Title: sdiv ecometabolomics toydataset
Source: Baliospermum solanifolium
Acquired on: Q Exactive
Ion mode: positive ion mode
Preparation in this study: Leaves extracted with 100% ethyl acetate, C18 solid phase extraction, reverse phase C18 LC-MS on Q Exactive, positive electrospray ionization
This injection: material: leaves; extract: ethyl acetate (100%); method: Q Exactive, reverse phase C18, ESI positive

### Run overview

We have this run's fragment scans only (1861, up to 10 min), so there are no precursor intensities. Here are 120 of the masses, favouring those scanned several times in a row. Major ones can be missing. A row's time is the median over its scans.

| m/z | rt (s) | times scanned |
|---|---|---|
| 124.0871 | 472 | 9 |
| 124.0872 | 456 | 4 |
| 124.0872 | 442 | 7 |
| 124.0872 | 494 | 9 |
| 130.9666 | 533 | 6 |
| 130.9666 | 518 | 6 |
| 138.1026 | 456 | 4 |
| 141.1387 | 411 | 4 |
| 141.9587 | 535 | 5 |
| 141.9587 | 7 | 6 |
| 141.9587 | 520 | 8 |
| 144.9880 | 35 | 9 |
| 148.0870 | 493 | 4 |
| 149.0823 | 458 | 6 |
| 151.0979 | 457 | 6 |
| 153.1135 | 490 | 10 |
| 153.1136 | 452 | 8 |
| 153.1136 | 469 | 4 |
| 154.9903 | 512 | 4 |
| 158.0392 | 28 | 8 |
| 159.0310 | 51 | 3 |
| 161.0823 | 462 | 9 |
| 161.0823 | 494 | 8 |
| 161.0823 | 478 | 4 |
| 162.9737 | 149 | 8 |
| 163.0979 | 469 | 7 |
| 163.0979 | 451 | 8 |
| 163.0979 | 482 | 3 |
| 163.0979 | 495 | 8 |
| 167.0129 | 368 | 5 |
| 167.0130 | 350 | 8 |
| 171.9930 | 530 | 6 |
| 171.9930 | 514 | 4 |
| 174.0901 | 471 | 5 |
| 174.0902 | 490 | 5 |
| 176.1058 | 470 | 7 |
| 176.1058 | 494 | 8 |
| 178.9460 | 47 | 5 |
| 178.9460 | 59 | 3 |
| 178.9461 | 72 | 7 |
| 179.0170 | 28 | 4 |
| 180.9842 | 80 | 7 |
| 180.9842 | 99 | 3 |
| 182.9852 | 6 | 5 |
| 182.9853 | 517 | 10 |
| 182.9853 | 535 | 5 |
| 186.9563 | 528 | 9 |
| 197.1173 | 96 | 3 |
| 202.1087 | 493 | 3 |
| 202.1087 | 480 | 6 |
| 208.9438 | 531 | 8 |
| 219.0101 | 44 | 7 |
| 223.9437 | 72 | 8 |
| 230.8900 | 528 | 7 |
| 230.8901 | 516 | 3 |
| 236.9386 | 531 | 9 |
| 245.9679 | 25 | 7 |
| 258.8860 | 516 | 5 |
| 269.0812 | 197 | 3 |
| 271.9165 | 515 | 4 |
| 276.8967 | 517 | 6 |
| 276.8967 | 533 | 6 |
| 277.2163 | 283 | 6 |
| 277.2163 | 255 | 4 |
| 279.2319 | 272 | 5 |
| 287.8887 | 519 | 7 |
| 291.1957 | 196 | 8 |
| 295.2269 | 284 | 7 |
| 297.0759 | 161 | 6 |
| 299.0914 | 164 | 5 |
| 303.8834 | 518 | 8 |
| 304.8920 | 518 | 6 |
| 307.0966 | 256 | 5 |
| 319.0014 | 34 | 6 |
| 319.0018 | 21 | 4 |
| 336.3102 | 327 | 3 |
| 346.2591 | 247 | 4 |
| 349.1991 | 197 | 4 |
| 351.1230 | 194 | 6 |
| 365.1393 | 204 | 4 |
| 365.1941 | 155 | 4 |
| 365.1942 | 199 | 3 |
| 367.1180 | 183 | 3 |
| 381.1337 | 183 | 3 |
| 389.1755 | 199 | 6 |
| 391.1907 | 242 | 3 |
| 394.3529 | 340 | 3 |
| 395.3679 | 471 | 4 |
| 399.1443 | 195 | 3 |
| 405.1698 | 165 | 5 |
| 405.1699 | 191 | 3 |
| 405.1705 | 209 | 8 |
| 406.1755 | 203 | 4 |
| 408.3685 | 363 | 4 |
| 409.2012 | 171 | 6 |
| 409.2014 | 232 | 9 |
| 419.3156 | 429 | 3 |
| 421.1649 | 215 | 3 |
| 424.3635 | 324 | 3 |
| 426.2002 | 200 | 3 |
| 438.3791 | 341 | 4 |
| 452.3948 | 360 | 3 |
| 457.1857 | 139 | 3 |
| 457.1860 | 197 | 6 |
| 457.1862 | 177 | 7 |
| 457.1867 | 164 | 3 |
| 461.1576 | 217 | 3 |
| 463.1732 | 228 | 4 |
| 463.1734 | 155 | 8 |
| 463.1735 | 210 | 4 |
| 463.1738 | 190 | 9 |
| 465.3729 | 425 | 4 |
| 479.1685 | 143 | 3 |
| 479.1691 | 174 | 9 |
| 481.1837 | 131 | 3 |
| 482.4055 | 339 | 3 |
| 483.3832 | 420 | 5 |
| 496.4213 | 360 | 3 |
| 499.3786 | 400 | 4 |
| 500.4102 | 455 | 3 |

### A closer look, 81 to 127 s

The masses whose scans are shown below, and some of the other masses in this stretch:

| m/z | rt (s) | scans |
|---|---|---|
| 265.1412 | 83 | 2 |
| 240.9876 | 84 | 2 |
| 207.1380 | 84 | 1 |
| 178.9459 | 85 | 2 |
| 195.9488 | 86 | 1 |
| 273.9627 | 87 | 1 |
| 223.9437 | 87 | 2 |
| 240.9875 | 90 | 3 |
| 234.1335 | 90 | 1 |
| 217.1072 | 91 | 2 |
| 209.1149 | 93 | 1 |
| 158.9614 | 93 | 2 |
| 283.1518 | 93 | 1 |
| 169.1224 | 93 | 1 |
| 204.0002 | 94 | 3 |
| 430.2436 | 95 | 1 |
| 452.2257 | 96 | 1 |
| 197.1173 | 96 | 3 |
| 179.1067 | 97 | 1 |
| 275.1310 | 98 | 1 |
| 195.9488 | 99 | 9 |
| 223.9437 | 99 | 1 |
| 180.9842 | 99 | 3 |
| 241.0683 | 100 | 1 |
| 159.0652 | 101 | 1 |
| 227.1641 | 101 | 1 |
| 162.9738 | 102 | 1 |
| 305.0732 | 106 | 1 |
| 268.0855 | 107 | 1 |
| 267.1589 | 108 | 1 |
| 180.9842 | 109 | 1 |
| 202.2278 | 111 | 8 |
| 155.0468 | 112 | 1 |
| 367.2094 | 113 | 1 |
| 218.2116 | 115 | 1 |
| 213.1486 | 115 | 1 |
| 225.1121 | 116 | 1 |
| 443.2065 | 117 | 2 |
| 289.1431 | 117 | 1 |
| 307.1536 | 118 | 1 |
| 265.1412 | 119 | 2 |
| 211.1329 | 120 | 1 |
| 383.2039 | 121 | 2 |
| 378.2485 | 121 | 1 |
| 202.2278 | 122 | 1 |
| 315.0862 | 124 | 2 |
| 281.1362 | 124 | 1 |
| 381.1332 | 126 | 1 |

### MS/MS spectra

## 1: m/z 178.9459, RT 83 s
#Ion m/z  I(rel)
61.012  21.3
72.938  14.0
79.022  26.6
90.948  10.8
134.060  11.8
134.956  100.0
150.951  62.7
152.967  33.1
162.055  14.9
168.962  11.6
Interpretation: Likely inorganic or metal-containing ion. Confidence 0.80.

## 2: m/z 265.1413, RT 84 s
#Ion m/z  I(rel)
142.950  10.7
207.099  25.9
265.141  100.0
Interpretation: Best ion formula, uncertain: C13H22NaO4+. This ion alone may not settle the call. Confidence 0.61.
Annotated peaks:
  m/z 207.099 C10H16NaO3+ (loss of C3H6O)
  m/z 265.141 precursor

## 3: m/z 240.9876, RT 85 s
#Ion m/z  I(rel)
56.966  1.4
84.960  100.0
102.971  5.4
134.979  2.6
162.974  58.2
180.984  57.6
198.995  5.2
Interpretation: Likely inorganic or metal-containing ion. Confidence 0.80.

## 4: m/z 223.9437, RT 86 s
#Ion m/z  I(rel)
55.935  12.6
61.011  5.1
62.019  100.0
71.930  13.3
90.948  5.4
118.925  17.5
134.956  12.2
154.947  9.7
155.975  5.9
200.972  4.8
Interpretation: Likely inorganic or metal-containing ion. Confidence 0.80.

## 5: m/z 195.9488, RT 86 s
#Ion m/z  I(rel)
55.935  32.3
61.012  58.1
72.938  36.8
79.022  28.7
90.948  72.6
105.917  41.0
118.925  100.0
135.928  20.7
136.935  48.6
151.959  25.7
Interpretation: Likely inorganic or metal-containing ion. Confidence 0.80.

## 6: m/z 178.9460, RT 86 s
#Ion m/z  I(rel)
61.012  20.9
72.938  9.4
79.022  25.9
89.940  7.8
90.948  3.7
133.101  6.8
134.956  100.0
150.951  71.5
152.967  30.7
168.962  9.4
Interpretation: Likely inorganic or metal-containing ion. Confidence 0.80.

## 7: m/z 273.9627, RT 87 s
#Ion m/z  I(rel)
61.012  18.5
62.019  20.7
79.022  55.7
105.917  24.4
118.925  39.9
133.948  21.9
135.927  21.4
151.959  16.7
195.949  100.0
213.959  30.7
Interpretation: Likely inorganic or metal-containing ion. Confidence 0.80.

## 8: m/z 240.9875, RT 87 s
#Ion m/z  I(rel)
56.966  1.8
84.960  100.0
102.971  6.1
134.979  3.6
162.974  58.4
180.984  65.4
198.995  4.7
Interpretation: Likely inorganic or metal-containing ion. Confidence 0.80.

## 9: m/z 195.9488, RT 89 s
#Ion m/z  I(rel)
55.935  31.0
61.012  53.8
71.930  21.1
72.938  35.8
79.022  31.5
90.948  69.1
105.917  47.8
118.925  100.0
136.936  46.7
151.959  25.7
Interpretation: Likely inorganic or metal-containing ion. Confidence 0.80.

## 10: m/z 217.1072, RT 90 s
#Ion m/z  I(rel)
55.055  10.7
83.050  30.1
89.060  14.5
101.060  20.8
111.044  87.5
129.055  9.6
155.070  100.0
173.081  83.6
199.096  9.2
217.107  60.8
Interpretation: The ion is C10H17O5+. Confidence 0.99.
Annotated peaks:
  m/z 55.055 C4H7+
  m/z 83.050 C5H7O+
  m/z 89.060 C4H9O2+
  m/z 101.060 C5H9O2+
  m/z 111.044 C6H7O2+
  m/z 129.055 C6H9O3+ (loss of C4H8O2)
  m/z 155.070 C8H11O3+ (loss of C2H6O2)
  m/z 173.081 C8H13O4+ (loss of C2H4O)
  m/z 199.096 C10H15O4+ (loss of H2O)
  m/z 217.107 precursor

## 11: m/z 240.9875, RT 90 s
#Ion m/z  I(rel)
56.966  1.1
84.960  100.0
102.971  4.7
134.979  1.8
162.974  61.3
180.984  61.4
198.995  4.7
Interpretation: Likely inorganic or metal-containing ion. Confidence 0.80.

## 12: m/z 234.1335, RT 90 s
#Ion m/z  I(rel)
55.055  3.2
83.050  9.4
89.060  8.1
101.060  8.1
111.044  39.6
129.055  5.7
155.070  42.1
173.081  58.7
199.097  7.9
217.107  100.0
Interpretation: The ion is C10H20NO5+. Confidence 1.00.
Annotated peaks:
  m/z 83.050 C5H7O+
  m/z 89.060 C4H9O2+
  m/z 101.060 C5H9O2+
  m/z 111.044 C6H7O2+
  m/z 129.055 C6H9O3+
  m/z 155.070 C8H11O3+
  m/z 173.081 C8H13O4+ (loss of C2H7NO)
  m/z 199.097 C10H15O4+ (loss of H2O + NH3)
  m/z 217.107 C10H17O5+ (loss of NH3)

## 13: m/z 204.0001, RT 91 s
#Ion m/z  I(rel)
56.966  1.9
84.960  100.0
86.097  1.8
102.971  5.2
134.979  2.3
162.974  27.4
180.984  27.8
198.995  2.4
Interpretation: Likely inorganic or metal-containing ion. Confidence 0.80.

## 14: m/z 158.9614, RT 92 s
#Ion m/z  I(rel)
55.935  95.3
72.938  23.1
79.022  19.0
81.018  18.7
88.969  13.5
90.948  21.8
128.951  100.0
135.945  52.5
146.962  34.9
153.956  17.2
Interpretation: Likely salt cluster ion. Confidence 0.80.

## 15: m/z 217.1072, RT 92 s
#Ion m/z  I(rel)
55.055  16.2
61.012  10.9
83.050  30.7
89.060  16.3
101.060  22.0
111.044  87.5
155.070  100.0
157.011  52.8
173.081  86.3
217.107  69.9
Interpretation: Best ion formula, uncertain: C10H17O5+. Confidence 0.78.
Annotated peaks:
  m/z 55.055 C4H7+
  m/z 83.050 C5H7O+
  m/z 89.060 C4H9O2+
  m/z 101.060 C5H9O2+
  m/z 111.044 C6H7O2+
  m/z 155.070 C8H11O3+ (loss of C2H6O2)
  m/z 173.081 C8H13O4+ (loss of C2H4O)
  m/z 217.107 precursor

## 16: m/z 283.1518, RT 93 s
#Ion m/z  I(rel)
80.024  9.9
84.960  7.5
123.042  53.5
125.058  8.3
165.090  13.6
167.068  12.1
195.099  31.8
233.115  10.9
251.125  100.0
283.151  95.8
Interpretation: The ion is C13H24NaO5+. Confidence 0.95.
Annotated peaks:
  m/z 123.042 C5H8NaO2+
  m/z 125.058 C5H10NaO2+
  m/z 165.090 C8H14NaO2+
  m/z 167.068 C7H12NaO3+
  m/z 195.099 C9H16NaO3+ (loss of C4H8O2)
  m/z 251.125 C12H20NaO4+ (loss of CH4O)
  m/z 283.151 precursor

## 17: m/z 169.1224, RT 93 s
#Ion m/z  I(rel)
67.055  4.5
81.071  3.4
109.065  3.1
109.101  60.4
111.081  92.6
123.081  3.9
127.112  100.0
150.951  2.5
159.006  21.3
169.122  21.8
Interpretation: The ion is C10H17O2+. Confidence 1.00.
Annotated peaks:
  m/z 67.055 C5H7+
  m/z 109.101 C8H13+ (loss of C2H4O2)
  m/z 111.081 C7H11O+ (loss of C3H6O)
  m/z 127.112 C8H15O+ (loss of C2H2O)
  m/z 169.122 precursor

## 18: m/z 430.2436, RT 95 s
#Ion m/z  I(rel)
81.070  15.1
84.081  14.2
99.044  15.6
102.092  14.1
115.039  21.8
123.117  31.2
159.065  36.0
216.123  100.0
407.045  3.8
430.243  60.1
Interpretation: Likely COC(=O)CCC(=O)OCCN1C(C)(C)CC(OC(=O)CCC(=O)OC)CC1(C)C (C21H35NO8, [M+H]+). Confidence 0.77. Class: Carboxylic acids and derivatives.
Annotated peaks:
  m/z 81.070 C6H9+
  m/z 84.081 C5H10N+ tetrahydropyridinium (piperidine type)
  m/z 99.044 C5H7O2+
  m/z 102.092 C5H12NO+
  m/z 115.039 C5H7O3+ (*C(=O)CCC(=O)OC)
  m/z 123.117 C9H15+
  m/z 159.065 C7H11O4+ (*CCOC(=O)CCC(=O)OC)
  m/z 216.123 C10H18NO4+
  m/z 430.243 precursor
Chance of each structure for C21H35NO8 [M+H]+:
  COC(=O)CCC(=O)OCCN1C(C)(C)CC(OC(=O)CCC(=O)OC)CC1(C)C (0.77)
  none of these (0.23)

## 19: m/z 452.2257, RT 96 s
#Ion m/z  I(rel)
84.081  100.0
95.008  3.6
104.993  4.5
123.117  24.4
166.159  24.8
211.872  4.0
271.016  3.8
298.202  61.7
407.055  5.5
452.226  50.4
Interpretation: Elutes with scan 18, and the two masses fit one molecule, C21H35NO8, as [M+H]+ there and [M+Na]+ here. [M+Na]+ of C21H35NO8; best candidate, uncertain: COC(=O)CCC(=O)OCCN1C(C)(C)CC(OC(=O)CCC(=O)OC)CC1(C)C. Confidence 0.50.
Annotated peaks:
  m/z 84.081 C5H10N+
  m/z 123.117 C9H15+
  m/z 166.159 C11H20N+
  m/z 298.202 C16H28NO4+
  m/z 452.226 precursor
Chance of each structure for C21H35NO8 [M+Na]+:
  COC(=O)CCC(=O)OCCN1C(C)(C)CC(OC(=O)CCC(=O)OC)CC1(C)C (0.50)
  none of these (0.50)

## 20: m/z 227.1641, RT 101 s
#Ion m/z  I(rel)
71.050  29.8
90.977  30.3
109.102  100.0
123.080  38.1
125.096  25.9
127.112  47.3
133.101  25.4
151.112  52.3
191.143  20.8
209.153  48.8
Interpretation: C13H23O3+; most likely C13H22O3 as [M+H]+. No structure assigned. Confidence 0.87.
Annotated peaks:
  m/z 71.050 C4H7O+
  m/z 109.102 C8H13+
  m/z 123.080 C8H11O+
  m/z 125.096 C8H13O+
  m/z 127.112 C8H15O+
  m/z 133.101 C10H13+
  m/z 151.112 C10H15O+ (loss of C3H8O2)
  m/z 191.143 C13H19O+ (loss of 2 H2O)
Chance of each structure for C13H22O3 [M+H]+:
  6,6-dimethyl-2,5,10-undecanetrione, CC(=O)CCCC(C)(C)C(=O)CCC(C)=O (0.19)
  none of these (0.81)

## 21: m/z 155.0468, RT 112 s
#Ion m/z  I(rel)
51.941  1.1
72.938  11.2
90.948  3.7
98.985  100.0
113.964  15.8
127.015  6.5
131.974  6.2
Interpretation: C4H11O4P, seen as [M+H]+; assigned to Diethyl hydrogen phosphate, CCOP(=O)(O)OCC. Confidence 0.91. Class: Organic phosphoric acids and derivatives.
Annotated peaks:
  m/z 98.985 H4O4P+ (loss of C4H8)
  m/z 127.015 C2H8O4P+ (loss of C2H4)
Chance of each structure for C4H11O4P [M+H]+:
  Diethyl hydrogen phosphate, CCOP(=O)(O)OCC (0.91)
  none of these (0.09)

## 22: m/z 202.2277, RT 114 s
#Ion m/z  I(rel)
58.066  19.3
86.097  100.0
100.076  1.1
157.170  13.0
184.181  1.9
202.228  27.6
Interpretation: The ion is C11H28N3+. Confidence 1.00. Class: Organonitrogen compounds.
Annotated peaks:
  m/z 58.066 C3H8N+
  m/z 86.097 C5H12N+
  m/z 157.170 C9H21N2+ (loss of C2H7N)
  m/z 202.228 precursor
Chance of each structure for C11H27N3 [M+H]+:
  2,6,10-Trimethyl-2,6,10-triazaundecane, CN(C)CCCN(C)CCCN(C)C (0.51)
  none of these (0.49)

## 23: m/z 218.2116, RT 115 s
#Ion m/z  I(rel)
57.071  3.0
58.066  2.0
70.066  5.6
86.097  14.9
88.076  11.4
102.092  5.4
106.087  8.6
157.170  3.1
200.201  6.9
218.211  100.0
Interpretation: [M+H]+ of C12H27NO2; best candidate, uncertain: 2-[2-hydroxyethyl(octyl)amino]ethanol, CCCCCCCCN(CCO)CCO. Confidence 0.56. Class: Organonitrogen compounds.
Annotated peaks:
  m/z 57.071 C4H9+
  m/z 58.066 C3H8N+
  m/z 70.066 C4H8N+
  m/z 86.097 C5H12N+
  m/z 88.076 C4H10NO+
  m/z 102.092 C5H12NO+
  m/z 106.087 C4H12NO2+
  m/z 200.201 C12H26NO+ (loss of H2O)
  m/z 218.211 precursor
Chance of each structure:
  2-[2-hydroxyethyl(octyl)amino]ethanol, CCCCCCCCN(CCO)CCO as [M+H]+ (0.56)
  Dodecanoic acid, CCCCCCCCCCCC(=O)O as [M+NH4]+ (0.07)
  none of these (0.37)

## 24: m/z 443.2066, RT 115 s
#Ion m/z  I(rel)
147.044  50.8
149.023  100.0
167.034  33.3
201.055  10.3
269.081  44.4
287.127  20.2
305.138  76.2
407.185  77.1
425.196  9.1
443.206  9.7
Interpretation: C25H31O7+; most likely C25H30O7 as [M+H]+. No structure assigned. Confidence 0.99.
Annotated peaks:
  m/z 147.044 C9H7O2+
  m/z 149.023 C8H5O3+
  m/z 167.034 C8H7O4+
  m/z 201.055 C12H9O3+
  m/z 269.081 C16H13O4+
  m/z 305.138 C17H21O5+
  m/z 407.185 C25H27O5+ (loss of 2 H2O)
  m/z 425.196 C25H29O6+ (loss of H2O)
  m/z 443.206 precursor

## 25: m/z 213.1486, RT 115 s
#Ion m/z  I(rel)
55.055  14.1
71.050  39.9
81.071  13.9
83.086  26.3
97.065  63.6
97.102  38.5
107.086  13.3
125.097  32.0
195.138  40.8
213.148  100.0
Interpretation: The ion is C12H21O3+. Confidence 1.00.
Annotated peaks:
  m/z 55.055 C4H7+
  m/z 71.050 C4H7O+
  m/z 81.071 C6H9+
  m/z 83.086 C6H11+
  m/z 97.065 C6H9O+
  m/z 97.102 C7H13+
  m/z 107.086 C8H11+
  m/z 125.097 C8H13O+ (loss of C4H8O2)
  m/z 195.138 C12H19O2+ (loss of H2O)
  m/z 213.148 precursor

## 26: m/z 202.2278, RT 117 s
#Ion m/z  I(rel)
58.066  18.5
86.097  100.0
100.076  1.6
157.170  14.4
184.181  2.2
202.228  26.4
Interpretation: The ion is C11H28N3+. Confidence 1.00. Class: Organonitrogen compounds.
Annotated peaks:
  m/z 58.066 C3H8N+
  m/z 86.097 C5H12N+
  m/z 157.170 C9H21N2+ (loss of C2H7N)
  m/z 202.228 precursor
Chance of each structure for C11H27N3 [M+H]+:
  2,6,10-Trimethyl-2,6,10-triazaundecane, CN(C)CCCN(C)CCCN(C)C (0.51)
  none of these (0.49)

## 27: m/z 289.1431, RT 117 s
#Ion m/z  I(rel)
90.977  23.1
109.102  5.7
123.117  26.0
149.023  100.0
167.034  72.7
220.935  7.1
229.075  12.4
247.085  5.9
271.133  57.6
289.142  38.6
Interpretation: The ion is C17H21O4+. Confidence 0.99.
Annotated peaks:
  m/z 109.102 C8H13+
  m/z 123.117 C9H15+
  m/z 149.023 C8H5O3+
  m/z 167.034 C8H7O4+
  m/z 271.133 C17H19O3+ (loss of H2O)
  m/z 289.142 precursor

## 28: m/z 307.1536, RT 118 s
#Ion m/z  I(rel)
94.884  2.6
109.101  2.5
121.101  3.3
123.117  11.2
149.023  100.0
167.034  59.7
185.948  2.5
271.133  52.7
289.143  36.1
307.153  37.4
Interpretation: C17H23O5+; most likely C17H22O5 as [M+H]+. No structure assigned. Confidence 0.94.
Annotated peaks:
  m/z 123.117 C9H15+
  m/z 149.023 C8H5O3+
  m/z 167.034 C8H7O4+
  m/z 271.133 C17H19O3+ (loss of 2 H2O)
  m/z 289.143 C17H21O4+ (loss of H2O)
  m/z 307.153 precursor
Chance of each structure for C17H22O5 [M+H]+:
  CC1CCC(O)C(C)(C)C12Cc1c(ccc(C(=O)O)c1O)O2 (in silico) (0.07)
  CC1(O)CCC(C2(C)Cc3c(O)ccc(C=O)c3O2)CC1O (0.05)
  none of these (0.88)

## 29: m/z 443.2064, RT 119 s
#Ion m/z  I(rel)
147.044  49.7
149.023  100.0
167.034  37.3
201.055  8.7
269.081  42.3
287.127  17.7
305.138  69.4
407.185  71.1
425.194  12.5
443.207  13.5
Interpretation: C25H31O7+; most likely C25H30O7 as [M+H]+. No structure assigned. Confidence 0.99.
Annotated peaks:
  m/z 147.044 C9H7O2+
  m/z 149.023 C8H5O3+
  m/z 167.034 C8H7O4+
  m/z 201.055 C12H9O3+
  m/z 269.081 C16H13O4+
  m/z 407.185 C25H27O5+ (loss of 2 H2O)
  m/z 443.207 precursor

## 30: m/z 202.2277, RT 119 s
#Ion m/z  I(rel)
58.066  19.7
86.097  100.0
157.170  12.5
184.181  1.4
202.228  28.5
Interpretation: The ion is C11H28N3+. Confidence 1.00. Class: Organonitrogen compounds.
Annotated peaks:
  m/z 58.066 C3H8N+
  m/z 86.097 C5H12N+
  m/z 157.170 C9H21N2+ (loss of C2H7N)
  m/z 202.228 precursor
Chance of each structure for C11H27N3 [M+H]+:
  2,6,10-Trimethyl-2,6,10-triazaundecane, CN(C)CCCN(C)CCCN(C)C (0.51)
  none of these (0.49)

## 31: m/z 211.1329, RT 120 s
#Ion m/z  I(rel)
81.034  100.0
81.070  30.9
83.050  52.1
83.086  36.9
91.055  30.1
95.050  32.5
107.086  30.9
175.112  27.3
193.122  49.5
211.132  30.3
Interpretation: The ion is C12H19O3+. Confidence 1.00.
Annotated peaks:
  m/z 81.034 C5H5O+
  m/z 81.070 C6H9+
  m/z 83.050 C5H7O+
  m/z 83.086 C6H11+
  m/z 91.055 C7H7+
  m/z 95.050 C6H7O+
  m/z 107.086 C8H11+
  m/z 175.112 C12H15O+ (loss of 2 H2O)
  m/z 193.122 C12H17O2+ (loss of H2O)
  m/z 211.132 precursor

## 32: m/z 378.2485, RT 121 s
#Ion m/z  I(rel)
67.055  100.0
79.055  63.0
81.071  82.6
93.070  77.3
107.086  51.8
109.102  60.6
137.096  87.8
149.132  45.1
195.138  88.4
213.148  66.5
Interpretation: C18H36NO7+; most likely C18H32O7 as [M+NH4]+. No structure assigned. Confidence 0.97.
Annotated peaks:
  m/z 67.055 C5H7+
  m/z 79.055 C6H7+
  m/z 81.071 C6H9+
  m/z 93.070 C7H9+
  m/z 107.086 C8H11+
  m/z 109.102 C8H13+
  m/z 137.096 C9H13O+
  m/z 149.132 C11H17+
  m/z 195.138 C12H19O2+

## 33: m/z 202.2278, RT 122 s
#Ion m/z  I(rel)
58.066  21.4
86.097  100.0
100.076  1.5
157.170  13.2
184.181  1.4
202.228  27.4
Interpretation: The ion is C11H28N3+. Confidence 1.00. Class: Organonitrogen compounds.
Annotated peaks:
  m/z 58.066 C3H8N+
  m/z 86.097 C5H12N+
  m/z 157.170 C9H21N2+ (loss of C2H7N)
  m/z 202.228 precursor
Chance of each structure for C11H27N3 [M+H]+:
  2,6,10-Trimethyl-2,6,10-triazaundecane, CN(C)CCCN(C)CCCN(C)C (0.51)
  none of these (0.49)

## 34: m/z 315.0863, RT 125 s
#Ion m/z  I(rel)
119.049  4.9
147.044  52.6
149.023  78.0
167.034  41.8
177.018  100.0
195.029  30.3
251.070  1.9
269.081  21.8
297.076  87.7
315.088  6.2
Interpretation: The ion is C17H15O6+. Confidence 1.00.
Annotated peaks:
  m/z 119.049 C8H7O+
  m/z 147.044 C9H7O2+
  m/z 149.023 C8H5O3+
  m/z 167.034 C8H7O4+
  m/z 177.018 C9H5O4+
  m/z 195.029 C9H7O5+
  m/z 269.081 C16H13O4+ (loss of CH2O2)
  m/z 297.076 C17H13O5+ (loss of H2O)
  m/z 315.088 precursor

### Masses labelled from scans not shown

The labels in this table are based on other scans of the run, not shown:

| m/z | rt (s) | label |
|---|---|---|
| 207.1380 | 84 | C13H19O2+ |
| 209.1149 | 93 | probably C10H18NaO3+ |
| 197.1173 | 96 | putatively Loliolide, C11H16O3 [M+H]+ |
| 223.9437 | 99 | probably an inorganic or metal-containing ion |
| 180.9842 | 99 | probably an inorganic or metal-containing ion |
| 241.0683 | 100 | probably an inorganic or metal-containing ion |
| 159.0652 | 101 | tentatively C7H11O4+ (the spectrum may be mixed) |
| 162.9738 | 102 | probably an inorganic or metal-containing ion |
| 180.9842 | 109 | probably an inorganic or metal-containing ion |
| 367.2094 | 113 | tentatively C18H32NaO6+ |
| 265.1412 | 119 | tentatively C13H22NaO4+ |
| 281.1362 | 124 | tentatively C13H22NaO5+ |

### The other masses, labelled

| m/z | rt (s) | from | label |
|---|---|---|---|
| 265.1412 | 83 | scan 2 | tentatively C13H22NaO4+ |
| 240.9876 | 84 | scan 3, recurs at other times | probably an inorganic or metal-containing ion (perhaps background, or a peak's tail) |
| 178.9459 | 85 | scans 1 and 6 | probably an inorganic or metal-containing ion |
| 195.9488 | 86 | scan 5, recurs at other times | probably an inorganic or metal-containing ion (perhaps background, or a peak's tail) |
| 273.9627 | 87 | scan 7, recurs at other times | probably an inorganic or metal-containing ion (perhaps background, or a peak's tail) |
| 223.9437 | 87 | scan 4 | probably an inorganic or metal-containing ion |
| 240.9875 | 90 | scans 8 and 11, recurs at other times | probably an inorganic or metal-containing ion (perhaps background, or a peak's tail) |
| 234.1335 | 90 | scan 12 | C10H20NO5+ |
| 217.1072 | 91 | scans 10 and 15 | C10H17O5+ |
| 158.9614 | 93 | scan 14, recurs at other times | probably a salt cluster ion (perhaps background, or a peak's tail) |
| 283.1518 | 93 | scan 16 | C13H24NaO5+ |
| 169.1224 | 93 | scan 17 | C10H17O2+ |
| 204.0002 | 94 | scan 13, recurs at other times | probably an inorganic or metal-containing ion (perhaps background, or a peak's tail) |
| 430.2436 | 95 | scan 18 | likely COC(=O)CCC(=O)OCCN1C(C)(C)CC(OC(=O)CCC(=O)OC)CC1(C)C, C21H35NO8 [M+H]+, usually a lab contaminant |
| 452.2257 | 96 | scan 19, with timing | probably [M+Na]+ of the molecule that gives 430.2436 (C21H35NO8), usually a lab contaminant |
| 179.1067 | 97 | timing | probably [M+H-H2O]+ of the molecule that gives 197.1173 (putatively Loliolide) |
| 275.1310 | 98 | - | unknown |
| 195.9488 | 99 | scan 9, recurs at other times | probably an inorganic or metal-containing ion (perhaps background, or a peak's tail) |
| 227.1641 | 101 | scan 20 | probably C13H22O3 [M+H]+ |
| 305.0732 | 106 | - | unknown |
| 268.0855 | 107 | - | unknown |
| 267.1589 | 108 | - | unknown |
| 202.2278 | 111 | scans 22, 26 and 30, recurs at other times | C11H28N3+ (perhaps background, or a peak's tail) |
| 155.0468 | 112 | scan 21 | Diethyl hydrogen phosphate, C4H11O4P [M+H]+, usually a lab contaminant |
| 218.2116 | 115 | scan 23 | tentatively 2-[2-hydroxyethyl(octyl)amino]ethanol, C12H27NO2 [M+H]+, usually a lab contaminant |
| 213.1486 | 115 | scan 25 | C12H21O3+ |
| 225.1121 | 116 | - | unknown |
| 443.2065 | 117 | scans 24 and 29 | probably C25H30O7 [M+H]+ |
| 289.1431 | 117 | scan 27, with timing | probably [M+H-H2O]+ of the molecule that gives 307.1536 (C17H22O5) |
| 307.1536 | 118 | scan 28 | probably C17H22O5 [M+H]+ |
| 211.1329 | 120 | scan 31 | C12H19O3+ |
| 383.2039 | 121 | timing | probably [M+Na]+ of the molecule that gives 378.2485 (C18H32O7) |
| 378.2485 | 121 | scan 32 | probably C18H32O7 [M+NH4]+ |
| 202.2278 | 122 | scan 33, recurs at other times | C11H28N3+ (perhaps background, or a peak's tail) |
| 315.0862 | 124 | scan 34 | C17H15O6+ |
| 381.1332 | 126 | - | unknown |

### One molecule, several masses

- At 95 s, 2 masses probably come from one molecule, likely COC(=O)CCC(=O)OCCN1C(C)(C)CC(OC(=O)CCC(=O)OC)CC1(C)C (C21H35NO8), usually a lab contaminant: 430.2436 [M+H]+ and 452.2257 [M+Na]+.
- At 96 s, 2 masses probably come from one molecule, putatively Loliolide (C11H16O3): 197.1173 [M+H]+ and 179.1067 [M+H-H2O]+.
- At 118 s, 2 masses probably come from one molecule, C17H22O5: 307.1536 [M+H]+ and 289.1431 [M+H-H2O]+.
- At 121 s, 2 masses probably come from one molecule, C18H32O7: 378.2485 [M+NH4]+ and 383.2039 [M+Na]+.